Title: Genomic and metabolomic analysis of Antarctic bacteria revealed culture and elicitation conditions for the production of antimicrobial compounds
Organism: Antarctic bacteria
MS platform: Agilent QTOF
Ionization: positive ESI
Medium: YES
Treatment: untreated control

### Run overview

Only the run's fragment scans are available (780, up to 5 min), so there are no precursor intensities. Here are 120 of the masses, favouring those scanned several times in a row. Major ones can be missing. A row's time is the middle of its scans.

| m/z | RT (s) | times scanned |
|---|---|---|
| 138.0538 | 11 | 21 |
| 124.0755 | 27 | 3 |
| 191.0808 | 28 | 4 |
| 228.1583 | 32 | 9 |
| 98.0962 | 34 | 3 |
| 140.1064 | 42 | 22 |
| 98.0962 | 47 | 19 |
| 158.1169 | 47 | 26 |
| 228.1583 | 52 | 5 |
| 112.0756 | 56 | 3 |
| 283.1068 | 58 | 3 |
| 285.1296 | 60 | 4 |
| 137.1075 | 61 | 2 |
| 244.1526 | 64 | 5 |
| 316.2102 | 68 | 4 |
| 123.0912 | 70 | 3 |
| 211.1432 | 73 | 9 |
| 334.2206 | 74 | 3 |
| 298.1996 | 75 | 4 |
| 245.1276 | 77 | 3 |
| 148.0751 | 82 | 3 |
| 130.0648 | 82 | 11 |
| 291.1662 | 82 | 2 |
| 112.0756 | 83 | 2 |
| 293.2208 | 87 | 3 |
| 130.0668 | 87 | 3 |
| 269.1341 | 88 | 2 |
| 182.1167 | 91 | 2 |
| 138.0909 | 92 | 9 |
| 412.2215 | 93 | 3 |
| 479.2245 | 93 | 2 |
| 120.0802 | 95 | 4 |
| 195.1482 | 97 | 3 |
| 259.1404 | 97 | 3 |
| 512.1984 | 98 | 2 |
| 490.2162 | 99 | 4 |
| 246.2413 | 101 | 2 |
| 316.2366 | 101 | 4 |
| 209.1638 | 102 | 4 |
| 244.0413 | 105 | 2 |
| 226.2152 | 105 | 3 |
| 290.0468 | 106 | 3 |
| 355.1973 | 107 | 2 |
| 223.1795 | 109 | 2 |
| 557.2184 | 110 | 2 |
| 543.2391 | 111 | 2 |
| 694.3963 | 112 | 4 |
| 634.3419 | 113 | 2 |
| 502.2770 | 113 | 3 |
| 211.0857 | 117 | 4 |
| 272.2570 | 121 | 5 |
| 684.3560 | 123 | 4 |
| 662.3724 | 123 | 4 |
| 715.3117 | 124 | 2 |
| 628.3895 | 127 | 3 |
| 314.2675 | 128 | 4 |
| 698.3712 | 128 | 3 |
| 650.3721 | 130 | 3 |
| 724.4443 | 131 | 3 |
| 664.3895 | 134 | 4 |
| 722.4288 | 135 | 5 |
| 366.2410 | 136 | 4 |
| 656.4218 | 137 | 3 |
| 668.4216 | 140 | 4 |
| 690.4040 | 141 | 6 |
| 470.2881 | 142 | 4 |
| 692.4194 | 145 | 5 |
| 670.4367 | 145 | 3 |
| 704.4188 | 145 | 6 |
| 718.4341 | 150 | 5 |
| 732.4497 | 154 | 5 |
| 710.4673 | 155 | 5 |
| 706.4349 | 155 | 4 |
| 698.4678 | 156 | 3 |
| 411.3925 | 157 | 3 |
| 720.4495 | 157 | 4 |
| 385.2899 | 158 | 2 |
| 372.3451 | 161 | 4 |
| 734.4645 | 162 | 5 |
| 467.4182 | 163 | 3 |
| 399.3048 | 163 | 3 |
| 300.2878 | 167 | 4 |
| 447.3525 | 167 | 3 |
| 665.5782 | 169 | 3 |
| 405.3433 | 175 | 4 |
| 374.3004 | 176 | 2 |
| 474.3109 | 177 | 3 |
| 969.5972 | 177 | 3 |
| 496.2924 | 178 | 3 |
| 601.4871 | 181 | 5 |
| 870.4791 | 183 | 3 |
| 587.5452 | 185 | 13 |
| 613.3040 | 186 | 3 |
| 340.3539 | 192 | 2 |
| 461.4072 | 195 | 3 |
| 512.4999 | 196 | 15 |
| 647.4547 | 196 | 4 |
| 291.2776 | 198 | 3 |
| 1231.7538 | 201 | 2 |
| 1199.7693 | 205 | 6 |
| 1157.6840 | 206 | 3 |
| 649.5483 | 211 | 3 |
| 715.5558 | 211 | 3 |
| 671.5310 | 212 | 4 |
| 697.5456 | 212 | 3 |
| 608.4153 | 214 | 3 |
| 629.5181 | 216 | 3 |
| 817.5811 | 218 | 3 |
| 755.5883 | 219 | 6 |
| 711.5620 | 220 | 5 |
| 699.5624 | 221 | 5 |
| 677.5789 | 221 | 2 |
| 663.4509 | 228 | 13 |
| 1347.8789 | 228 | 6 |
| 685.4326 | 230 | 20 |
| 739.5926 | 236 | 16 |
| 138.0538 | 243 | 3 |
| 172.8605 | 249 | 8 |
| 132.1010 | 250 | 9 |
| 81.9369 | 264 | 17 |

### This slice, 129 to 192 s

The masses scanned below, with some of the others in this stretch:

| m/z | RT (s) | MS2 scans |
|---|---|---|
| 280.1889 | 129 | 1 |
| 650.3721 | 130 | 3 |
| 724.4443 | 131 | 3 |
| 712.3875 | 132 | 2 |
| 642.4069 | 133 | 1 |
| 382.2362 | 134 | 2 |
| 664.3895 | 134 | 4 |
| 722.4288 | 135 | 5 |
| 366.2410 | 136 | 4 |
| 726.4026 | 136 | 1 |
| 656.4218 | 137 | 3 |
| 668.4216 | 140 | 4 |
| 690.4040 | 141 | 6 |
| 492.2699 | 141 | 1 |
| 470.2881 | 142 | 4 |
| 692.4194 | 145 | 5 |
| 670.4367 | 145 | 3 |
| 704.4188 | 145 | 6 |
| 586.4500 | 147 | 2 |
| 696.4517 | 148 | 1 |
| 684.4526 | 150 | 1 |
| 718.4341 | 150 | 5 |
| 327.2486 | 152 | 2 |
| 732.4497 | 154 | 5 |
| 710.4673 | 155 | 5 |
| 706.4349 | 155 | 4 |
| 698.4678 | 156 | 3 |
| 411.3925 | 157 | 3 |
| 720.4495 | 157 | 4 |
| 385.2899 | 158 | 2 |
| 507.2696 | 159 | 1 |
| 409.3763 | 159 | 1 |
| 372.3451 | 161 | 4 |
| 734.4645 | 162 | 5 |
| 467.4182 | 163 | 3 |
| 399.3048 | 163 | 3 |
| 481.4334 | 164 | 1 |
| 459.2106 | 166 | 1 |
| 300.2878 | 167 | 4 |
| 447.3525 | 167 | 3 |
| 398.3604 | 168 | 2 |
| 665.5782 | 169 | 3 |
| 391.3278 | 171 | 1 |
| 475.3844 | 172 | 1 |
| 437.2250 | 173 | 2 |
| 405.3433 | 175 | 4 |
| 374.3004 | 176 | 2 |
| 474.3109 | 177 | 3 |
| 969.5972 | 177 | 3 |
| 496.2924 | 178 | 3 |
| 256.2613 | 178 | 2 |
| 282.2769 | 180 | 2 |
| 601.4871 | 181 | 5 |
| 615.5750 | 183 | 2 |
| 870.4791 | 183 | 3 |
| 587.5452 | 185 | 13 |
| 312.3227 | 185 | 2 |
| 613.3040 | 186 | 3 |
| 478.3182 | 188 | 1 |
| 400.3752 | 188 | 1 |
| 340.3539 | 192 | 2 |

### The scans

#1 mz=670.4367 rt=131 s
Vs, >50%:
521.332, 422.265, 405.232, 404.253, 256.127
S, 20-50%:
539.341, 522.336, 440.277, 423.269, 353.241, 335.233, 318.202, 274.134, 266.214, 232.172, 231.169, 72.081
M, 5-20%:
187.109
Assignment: Ion C33H60N5O9+, likely [M+H]+ of C33H59N5O9; structure open. (p = 0.95).
Possible structures for C33H59N5O9 [M+H]+ (probability):
  Stephensiolide I, CCCCCCCCCCCC(=O)NC1C(=O)NC(CO)C(=O)NC(CO)C(=O)NC(C(C)C)C(=O)NC(C(C)CC)C(=O)OC1C (0.31)
  none of these (0.69)
Fragment ions:
  72.081 = C4H10N+
  187.109 = C8H15N2O3+
  231.169 = C11H23N2O3+
  318.202 = C14H28N3O5+
  405.232 = C17H33N4O7+
  422.265 = C22H36N3O5+
  440.277 = C22H38N3O6+

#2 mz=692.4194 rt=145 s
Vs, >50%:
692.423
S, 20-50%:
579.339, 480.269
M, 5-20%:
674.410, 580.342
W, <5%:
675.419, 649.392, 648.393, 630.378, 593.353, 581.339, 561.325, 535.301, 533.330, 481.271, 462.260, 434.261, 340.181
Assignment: This mass peaks at the same time as that of scan 1, and together they fit one molecule, C33H59N5O9, as [M+H]+ there and [M+Na]+ here. That would make the ion C33H59N5NaO9+.
Possible structures for C33H59N5O9 [M+Na]+ (probability):
  Stephensiolide I, CCCCCCCCCCCC(=O)NC1C(=O)NC(CO)C(=O)NC(CO)C(=O)NC(C(C)C)C(=O)NC(C(C)CC)C(=O)OC1C (0.41)
  none of these (0.59)
Fragment ions:
  674.410 = C33H57N5NaO8+ (H2O lost)
  692.423 = C33H59N5NaO9+ (precursor)

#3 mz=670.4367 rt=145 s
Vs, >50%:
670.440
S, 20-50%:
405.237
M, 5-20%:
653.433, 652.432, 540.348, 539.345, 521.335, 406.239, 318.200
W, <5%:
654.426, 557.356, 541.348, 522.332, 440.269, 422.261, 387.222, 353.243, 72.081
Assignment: Ion C33H60N5O9+, likely [M+H]+ of C33H59N5O9; structure open. (p = 0.98). Class: Peptidomimetics.
Possible structures for C33H59N5O9 [M+H]+ (probability):
  Stephensiolide I, CCCCCCCCCCCC(=O)NC1C(=O)NC(CO)C(=O)NC(CO)C(=O)NC(C(C)C)C(=O)NC(C(C)CC)C(=O)OC1C (0.31)
  none of these (0.69)
Fragment ions:
  72.081 = C4H10N+
  318.200 = C14H28N3O5+
  387.222 = C17H31N4O6+
  440.269 = C17H38N5O8+
  652.432 = C33H58N5O8+ (H2O lost)
  670.440 = C33H60N5O9+ (precursor)

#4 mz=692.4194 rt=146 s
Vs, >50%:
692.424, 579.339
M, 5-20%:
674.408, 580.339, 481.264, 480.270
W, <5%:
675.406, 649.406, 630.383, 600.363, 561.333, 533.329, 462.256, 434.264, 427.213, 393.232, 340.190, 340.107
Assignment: This mass peaks at the same time as that of scan 1, and together they fit one molecule, C33H59N5O9, as [M+H]+ there and [M+Na]+ here. So this ion is probably C33H59N5NaO9+.
Possible structures for C33H59N5O9 [M+Na]+ (probability):
  Stephensiolide I, CCCCCCCCCCCC(=O)NC1C(=O)NC(CO)C(=O)NC(CO)C(=O)NC(C(C)C)C(=O)NC(C(C)CC)C(=O)OC1C (0.41)
  none of these (0.59)
Fragment ions:
  427.213 = C17H32N4NaO7+
  674.408 = C33H57N5NaO8+ (H2O lost)
  692.424 = C33H59N5NaO9+ (precursor)

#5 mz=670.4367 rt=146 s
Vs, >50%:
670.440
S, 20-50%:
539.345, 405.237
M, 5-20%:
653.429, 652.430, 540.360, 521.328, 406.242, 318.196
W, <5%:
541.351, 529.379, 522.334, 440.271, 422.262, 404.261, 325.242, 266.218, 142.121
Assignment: Ion C33H60N5O9+, likely [M+H]+ of C33H59N5O9; structure open. (p = 0.94).
Possible structures for C33H59N5O9 [M+H]+ (probability):
  Stephensiolide I, CCCCCCCCCCCC(=O)NC1C(=O)NC(CO)C(=O)NC(CO)C(=O)NC(C(C)C)C(=O)NC(C(C)CC)C(=O)OC1C (0.30)
  none of these (0.70)
Fragment ions:
  266.218 = C10H28N5O3+
  318.196 = C21H24N3+
  325.242 = C13H33N4O5+
  521.328 = C27H45N4O6+
  652.430 = C33H58N5O8+ (H2O lost)
  670.440 = C33H60N5O9+ (precursor)

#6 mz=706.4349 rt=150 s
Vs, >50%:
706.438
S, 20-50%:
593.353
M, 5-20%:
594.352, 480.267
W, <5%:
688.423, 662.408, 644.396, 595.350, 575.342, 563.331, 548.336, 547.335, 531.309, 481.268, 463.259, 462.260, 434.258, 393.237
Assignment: Ion C34H61N5NaO9+, likely [M+Na]+ of C34H61N5O9; structure open. (p = 0.94).
Possible structures for C34H61N5O9 [M+Na]+ (probability):
  Stephensiolide K, CCCCCCCCCCCC(=O)NC1C(=O)NC(CO)C(=O)NC(CO)C(=O)NC(C(C)CC)C(=O)NC(C(C)CC)C(=O)OC1C (0.18)
  CCCCCCC1CC(=O)NC(CC(C)C)C(=O)NC(CO)C(=O)NC(C(C)O)C(=O)NC(CC(C)C)C(=O)NC(C(C)CC)C(=O)O1 (in silico) (0.03)
  none of these (0.79)
Fragment ions:
  688.423 = C34H59N5NaO8+ (H2O lost)
  706.438 = C34H61N5NaO9+ (precursor)

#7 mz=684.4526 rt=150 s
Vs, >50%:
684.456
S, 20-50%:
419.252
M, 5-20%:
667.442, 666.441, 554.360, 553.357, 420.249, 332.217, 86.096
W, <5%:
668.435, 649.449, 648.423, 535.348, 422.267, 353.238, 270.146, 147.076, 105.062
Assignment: Appears at about the same time as scan 6, and the two masses fit one molecule, C34H61N5O9, as [M+Na]+ there and [M+H]+ here. That would make the ion C34H62N5O9+.
Fragment ions:
  86.096 = C5H12N+
  147.076 = C5H11N2O3+
  332.217 = C15H30N3O5+
  353.238 = C14H33N4O6+
  420.249 = C22H34N3O5+
  422.267 = C22H36N3O5+
  666.441 = C34H60N5O8+ (H2O lost)
  684.456 = C34H62N5O9+ (precursor)

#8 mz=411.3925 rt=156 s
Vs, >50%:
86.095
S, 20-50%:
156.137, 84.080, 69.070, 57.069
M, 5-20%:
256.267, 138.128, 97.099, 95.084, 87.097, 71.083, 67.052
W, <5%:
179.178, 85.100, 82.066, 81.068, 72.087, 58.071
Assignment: Tentative composition C25H51N2O2+. (p = 0.51).
Fragment ions:
  57.069 = C4H9+
  67.052 = C5H7+
  69.070 = C5H9+
  82.066 = C5H8N+
  84.080 = C5H10N+
  86.095 = C5H12N+
  95.084 = C7H11+
  138.128 = C9H16N+
  156.137 = C9H18NO+

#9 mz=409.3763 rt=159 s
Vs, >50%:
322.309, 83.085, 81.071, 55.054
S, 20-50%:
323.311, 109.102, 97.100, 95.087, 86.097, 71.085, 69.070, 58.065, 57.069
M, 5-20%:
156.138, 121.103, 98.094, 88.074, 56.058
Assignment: Tentative formulas, best first: C25H49N2O2+ 0.31. Fragments with one fitting formula: 109.102 C8H13+, 97.100 C7H13+, 95.087 C7H11+, 86.097 C5H12N+, 83.085 C6H11+, 81.071 C6H9+, 71.085 C5H11+, 69.070 C5H9+, 58.065 C3H8N+, 57.069 C4H9+, 55.054 C4H7+. Possible markers: 86.097 (leucine or isoleucine immonium).

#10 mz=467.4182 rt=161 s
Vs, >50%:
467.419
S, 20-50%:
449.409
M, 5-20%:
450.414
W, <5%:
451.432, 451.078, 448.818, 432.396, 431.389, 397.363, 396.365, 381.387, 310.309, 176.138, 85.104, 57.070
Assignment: Tentative composition C28H55N2O3+. (p = 0.74).
Fragment ions:
  57.070 = C4H9+
  310.309 = C20H40NO+
  396.365 = C28H46N+
  397.363 = C25H49O3+ (C3H6N2 lost)
  449.409 = C28H53N2O2+ (H2O lost)
  467.419 = C28H55N2O3+ (precursor)

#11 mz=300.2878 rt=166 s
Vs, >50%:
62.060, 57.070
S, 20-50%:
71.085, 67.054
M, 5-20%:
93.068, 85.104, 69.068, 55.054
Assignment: [M+H]+ of NAE 16:0, C18H37NO2 (rule-based lipid annotation). The spectrum gives chain length, not branching or attachment site.
Fragment ions:
  55.054 = C4H7+
  57.070 = C4H9+
  62.060 = C2H8NO+
  67.054 = C5H7+
  71.085 = C5H11+
  93.068 = C7H9+

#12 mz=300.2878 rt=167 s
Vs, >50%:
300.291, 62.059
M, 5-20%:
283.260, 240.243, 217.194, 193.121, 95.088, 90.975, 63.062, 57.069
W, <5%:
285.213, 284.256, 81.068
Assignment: Lipid: NAE 16:0 (C18H37NO2, [M+H]+). The spectrum gives chain length, not branching or attachment site.
Fragment ions:
  57.069 = C4H9+
  62.059 = C2H8NO+
  81.068 = C6H9+
  283.260 = C18H35O2+ (NH3 lost)
  300.291 = C18H38NO2+ (precursor)

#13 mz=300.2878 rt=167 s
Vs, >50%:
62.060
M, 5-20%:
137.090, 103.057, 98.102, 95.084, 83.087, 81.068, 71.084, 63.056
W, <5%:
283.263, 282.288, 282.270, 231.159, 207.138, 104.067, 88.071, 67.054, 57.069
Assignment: [M+H]+ of NAE 16:0, C18H37NO2 (rule-based lipid annotation). Branching and the place of the chain on the backbone are not determined.
Fragment ions:
  62.060 = C2H8NO+
  67.054 = C5H7+
  71.084 = C5H11+
  95.084 = C7H11+

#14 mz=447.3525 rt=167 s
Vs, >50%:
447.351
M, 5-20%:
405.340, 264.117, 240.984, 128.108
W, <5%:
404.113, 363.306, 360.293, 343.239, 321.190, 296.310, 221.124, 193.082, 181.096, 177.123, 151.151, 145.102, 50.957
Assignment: Neutral losses: C2H2O to 405.340. Fragments with one fitting formula: 128.108 C7H14NO+.

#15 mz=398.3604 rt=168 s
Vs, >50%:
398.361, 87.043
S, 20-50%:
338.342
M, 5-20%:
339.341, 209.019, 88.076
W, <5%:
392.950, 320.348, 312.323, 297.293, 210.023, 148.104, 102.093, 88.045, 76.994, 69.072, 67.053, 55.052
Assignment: The ion is C24H48NO3+. A better scan would help confirm this. (p = 0.93).
Possible structures for C24H48NO3 [M]+ (probability):
  CCCCCCCCC=CCCCCCCCC(=O)OCC[N+](C)(C)CCO (0.37)
  none of these (0.63)
Fragment ions:
  87.043 = C4H7O2+
  88.076 = C4H10NO+
  312.323 = C20H42NO+ (C4H6O2 lost)
  338.342 = C22H44NO+ (C2H4O2 lost)
  398.361 = C24H48NO3+ (precursor)

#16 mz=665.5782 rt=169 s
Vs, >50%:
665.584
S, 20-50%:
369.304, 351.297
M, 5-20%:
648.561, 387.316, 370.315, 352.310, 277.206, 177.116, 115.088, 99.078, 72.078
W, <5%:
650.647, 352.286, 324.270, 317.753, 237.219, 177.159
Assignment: Tentative composition C40H77N2O5+.

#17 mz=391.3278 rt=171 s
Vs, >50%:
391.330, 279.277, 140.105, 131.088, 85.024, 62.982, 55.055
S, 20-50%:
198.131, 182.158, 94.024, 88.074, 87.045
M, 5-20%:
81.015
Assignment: Fragments with one fitting formula: 87.045 C4H7O2+, 55.055 C4H7+.

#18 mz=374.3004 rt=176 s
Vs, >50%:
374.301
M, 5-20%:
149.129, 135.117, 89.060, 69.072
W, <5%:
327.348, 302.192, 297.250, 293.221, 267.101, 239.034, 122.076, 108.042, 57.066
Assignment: Fragments with one fitting formula: 135.117 C10H15+, 89.060 C4H9O2+. Possible markers: 89.060 (polyethylene glycol unit).

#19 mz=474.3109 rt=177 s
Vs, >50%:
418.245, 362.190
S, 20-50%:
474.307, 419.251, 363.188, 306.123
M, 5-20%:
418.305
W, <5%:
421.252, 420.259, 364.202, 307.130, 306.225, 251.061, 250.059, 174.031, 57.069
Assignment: Tentative composition C28H45NO3P+. Some main peaks are unassigned, so the spectrum may be mixed.

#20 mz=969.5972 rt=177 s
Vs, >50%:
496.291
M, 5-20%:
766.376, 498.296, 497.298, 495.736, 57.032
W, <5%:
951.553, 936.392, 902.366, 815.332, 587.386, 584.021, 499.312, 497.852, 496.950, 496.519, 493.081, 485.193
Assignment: Ion C56H88N2NaO6P2+, likely [2M+Na]+ of C28H44NO3P; structure open. This ion alone may not settle the call. (p = 0.70).
Fragment ions:
  57.032 = C3H5O+

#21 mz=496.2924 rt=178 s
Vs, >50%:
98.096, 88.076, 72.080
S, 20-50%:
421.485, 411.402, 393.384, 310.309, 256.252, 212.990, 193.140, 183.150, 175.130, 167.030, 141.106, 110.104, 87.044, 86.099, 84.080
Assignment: Comes out with scan 20, and the two masses fit one molecule, C28H44NO3P, as [2M+Na]+ there and [M+Na]+ here. That would make the ion C28H44NNaO3P+.

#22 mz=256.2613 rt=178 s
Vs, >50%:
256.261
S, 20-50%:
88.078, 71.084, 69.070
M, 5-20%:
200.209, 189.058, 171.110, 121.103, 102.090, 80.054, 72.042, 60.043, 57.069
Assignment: Ion C16H34NO+, likely [M+H]+ of C16H33NO; structure open.

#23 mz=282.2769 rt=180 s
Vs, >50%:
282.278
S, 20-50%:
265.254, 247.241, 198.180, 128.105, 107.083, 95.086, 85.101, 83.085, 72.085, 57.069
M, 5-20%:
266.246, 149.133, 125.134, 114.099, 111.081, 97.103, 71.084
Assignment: Tentatively the lipid FA 18:1 amide (C18H35NO, [M+H]+). (p = 0.58).
Fragment ions:
  57.069 = C4H9+
  71.084 = C5H11+
  83.085 = C6H11+
  85.101 = C6H13+
  95.086 = C7H11+
  111.081 = C7H11O+
  125.134 = C9H17+
  128.105 = C7H14NO+
  149.133 = C11H17+
  247.241 = C18H31+ (H2O + NH3 lost)
  265.254 = C18H33O+ (NH3 lost)
  266.246 = C17H32NO+ (CH4 lost)
  282.278 = C18H36NO+ (precursor)

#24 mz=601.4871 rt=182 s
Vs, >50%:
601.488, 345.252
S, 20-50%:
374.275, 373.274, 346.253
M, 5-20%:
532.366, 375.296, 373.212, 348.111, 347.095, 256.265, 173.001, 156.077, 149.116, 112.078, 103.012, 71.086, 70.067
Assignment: Fragments with one fitting formula: 149.116 C7H17O3+, 71.086 C5H11+.

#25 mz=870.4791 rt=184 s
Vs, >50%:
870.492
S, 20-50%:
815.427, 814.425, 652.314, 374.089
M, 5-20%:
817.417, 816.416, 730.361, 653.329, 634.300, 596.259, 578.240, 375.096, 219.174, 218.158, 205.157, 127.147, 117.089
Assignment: Fragments with one fitting formula: 127.147 C9H19+.

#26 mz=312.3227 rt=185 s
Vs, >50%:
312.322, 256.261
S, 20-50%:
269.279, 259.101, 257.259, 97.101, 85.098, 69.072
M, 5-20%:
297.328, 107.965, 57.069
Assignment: The ion is C20H42NO+. A better scan would help confirm this.

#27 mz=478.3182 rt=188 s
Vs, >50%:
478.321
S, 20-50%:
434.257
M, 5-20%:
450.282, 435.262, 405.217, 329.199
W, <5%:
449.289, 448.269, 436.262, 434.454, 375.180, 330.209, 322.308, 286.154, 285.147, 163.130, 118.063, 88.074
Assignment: Ion C33H40N3+, likely [M+H]+ of C33H39N3; structure open. (p = 0.80).
Possible structures (probability):
  CCN=C1C=CC(=C(c2ccc(N(CC)CC)cc2)c2ccc(N(CC)CC)cc2)c2ccccc21 as [M+H]+ (0.38)
  cascade blue, CCNc1cc(C(=C2C=CC(=[N+](CC)CC)C=C2)c2ccc(N(CC)CC)cc2)cc2ccccc12 as [M]+ (0.08)
  CCN(CC)c1ccc(C(=C2C=CC(=[N+](CC)CC)c3ccccc32)c2ccc(N(C)C)cc2)cc1 as [M]+ (0.03)
  none of these (0.51)
Fragment ions:
  118.063 = C8H8N+
  329.199 = C23H25N2+
  434.257 = C30H32N3+ (C3H8 lost)
  448.269 = C31H34N3+ (C2H6 lost)
  449.289 = C32H37N2+ (CH3N lost)
  478.321 = C33H40N3+ (precursor)

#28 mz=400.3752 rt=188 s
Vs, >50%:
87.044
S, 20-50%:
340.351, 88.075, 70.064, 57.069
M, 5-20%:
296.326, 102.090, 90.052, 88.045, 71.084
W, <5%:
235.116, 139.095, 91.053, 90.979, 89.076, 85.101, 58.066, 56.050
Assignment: The ion is C24H50NO3+. (p = 0.97).
Possible structures for C24H49NO3 [M+H]+ (probability):
  2-[2-hydroxyethyl(octadecyl)amino]ethyl acetate, CCCCCCCCCCCCCCCCCCN(CCO)CCOC(C)=O (0.45)
  none of these (0.55)
Fragment ions:
  57.069 = C4H9+
  70.064 = C4H8N+
  71.084 = C5H11+
  85.101 = C6H13+
  87.044 = C4H7O2+
  88.075 = C4H10NO+
  102.090 = C5H12NO+

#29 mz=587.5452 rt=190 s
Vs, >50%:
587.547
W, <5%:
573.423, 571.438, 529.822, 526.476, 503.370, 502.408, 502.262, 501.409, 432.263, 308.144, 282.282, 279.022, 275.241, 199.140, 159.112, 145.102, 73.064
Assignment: The ion is C36H72N2NaO2+. This ion alone may not settle the call.

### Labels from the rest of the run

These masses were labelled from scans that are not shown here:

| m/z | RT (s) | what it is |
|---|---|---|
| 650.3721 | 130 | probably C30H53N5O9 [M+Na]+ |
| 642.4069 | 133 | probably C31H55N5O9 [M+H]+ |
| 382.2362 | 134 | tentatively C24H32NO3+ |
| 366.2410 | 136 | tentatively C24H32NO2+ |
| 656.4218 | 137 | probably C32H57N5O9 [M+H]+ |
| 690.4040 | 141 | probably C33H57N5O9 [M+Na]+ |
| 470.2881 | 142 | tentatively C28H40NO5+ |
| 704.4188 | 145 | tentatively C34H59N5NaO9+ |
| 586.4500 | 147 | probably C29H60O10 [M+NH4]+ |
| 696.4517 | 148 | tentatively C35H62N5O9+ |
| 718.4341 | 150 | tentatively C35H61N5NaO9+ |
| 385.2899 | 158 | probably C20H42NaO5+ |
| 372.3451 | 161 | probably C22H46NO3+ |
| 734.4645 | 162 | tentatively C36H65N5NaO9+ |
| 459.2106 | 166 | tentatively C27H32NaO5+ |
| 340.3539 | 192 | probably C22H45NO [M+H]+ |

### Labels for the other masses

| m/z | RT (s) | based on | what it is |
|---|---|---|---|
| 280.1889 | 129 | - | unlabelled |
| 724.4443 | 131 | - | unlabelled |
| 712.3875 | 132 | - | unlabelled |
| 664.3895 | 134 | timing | probably [M+Na]+ of the molecule that gives 642.4069 (C31H55N5O9) |
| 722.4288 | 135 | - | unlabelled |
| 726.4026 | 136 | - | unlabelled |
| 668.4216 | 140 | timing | probably [M+H]+ of the molecule that gives 690.4040 (C33H57N5O9) |
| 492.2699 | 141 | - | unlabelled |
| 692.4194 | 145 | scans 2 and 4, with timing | probably [M+Na]+ of the molecule that gives 670.4367 (C33H59N5O9) |
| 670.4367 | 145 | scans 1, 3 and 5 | probably C33H59N5O9 [M+H]+ |
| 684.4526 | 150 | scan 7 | probably C34H61N5O9 [M+H]+ |
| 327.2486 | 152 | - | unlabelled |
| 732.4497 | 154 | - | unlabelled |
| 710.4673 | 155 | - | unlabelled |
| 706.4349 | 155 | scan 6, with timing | probably [M+Na]+ of the molecule that gives 684.4526 (C34H61N5O9) |
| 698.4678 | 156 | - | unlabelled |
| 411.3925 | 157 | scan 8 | tentatively C25H51N2O2+ |
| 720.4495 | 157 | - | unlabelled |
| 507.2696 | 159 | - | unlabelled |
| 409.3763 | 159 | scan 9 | unlabelled |
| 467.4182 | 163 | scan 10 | tentatively C28H55N2O3+ |
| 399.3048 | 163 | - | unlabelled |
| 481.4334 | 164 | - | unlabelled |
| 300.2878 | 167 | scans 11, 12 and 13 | NAE 16:0, C18H37NO2 [M+H]+ |
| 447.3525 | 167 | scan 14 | unlabelled |
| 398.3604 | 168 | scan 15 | probably C24H48NO3+ |
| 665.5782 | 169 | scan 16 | tentatively C40H77N2O5+ |
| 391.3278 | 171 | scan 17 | unlabelled |
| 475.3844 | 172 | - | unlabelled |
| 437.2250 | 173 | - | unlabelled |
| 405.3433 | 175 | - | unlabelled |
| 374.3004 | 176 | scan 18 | unlabelled |
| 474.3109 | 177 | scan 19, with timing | probably [M+H]+ of the molecule that gives 969.5972 (C28H44NO3P) |
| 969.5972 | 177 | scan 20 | probably C28H44NO3P [2M+Na]+ |
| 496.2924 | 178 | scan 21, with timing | probably [M+Na]+ of the molecule that gives 969.5972 (C28H44NO3P) |
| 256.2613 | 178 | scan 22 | probably C16H33NO [M+H]+ |
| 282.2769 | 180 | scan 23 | tentatively FA 18:1 amide, C18H35NO [M+H]+, usually a lab contaminant |
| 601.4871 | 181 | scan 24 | unlabelled |
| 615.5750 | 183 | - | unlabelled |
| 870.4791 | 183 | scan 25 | unlabelled |
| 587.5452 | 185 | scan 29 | probably C36H72N2NaO2+ |
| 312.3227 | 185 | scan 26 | probably C20H42NO+ |
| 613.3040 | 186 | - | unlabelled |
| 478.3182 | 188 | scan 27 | probably C33H39N3 [M+H]+ |
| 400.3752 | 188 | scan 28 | C24H50NO3+ |

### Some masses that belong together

- At 133 s, 2 masses probably come from one molecule, C31H55N5O9: 642.4069 [M+H]+ and 664.3895 [M+Na]+.
- At 141 s, 2 masses probably come from one molecule, C33H57N5O9: 690.4040 [M+Na]+ and 668.4216 [M+H]+.
- At 145 s, 2 masses probably come from one molecule, C33H59N5O9: 670.4367 [M+H]+ and 692.4194 [M+Na]+.
- At 150 s, 2 masses probably come from one molecule, C34H61N5O9: 684.4526 [M+H]+ and 706.4349 [M+Na]+.
- At 177 s, 3 masses probably come from one molecule, C28H44NO3P: 969.5972 [2M+Na]+, 474.3109 [M+H]+ and 496.2924 [M+Na]+.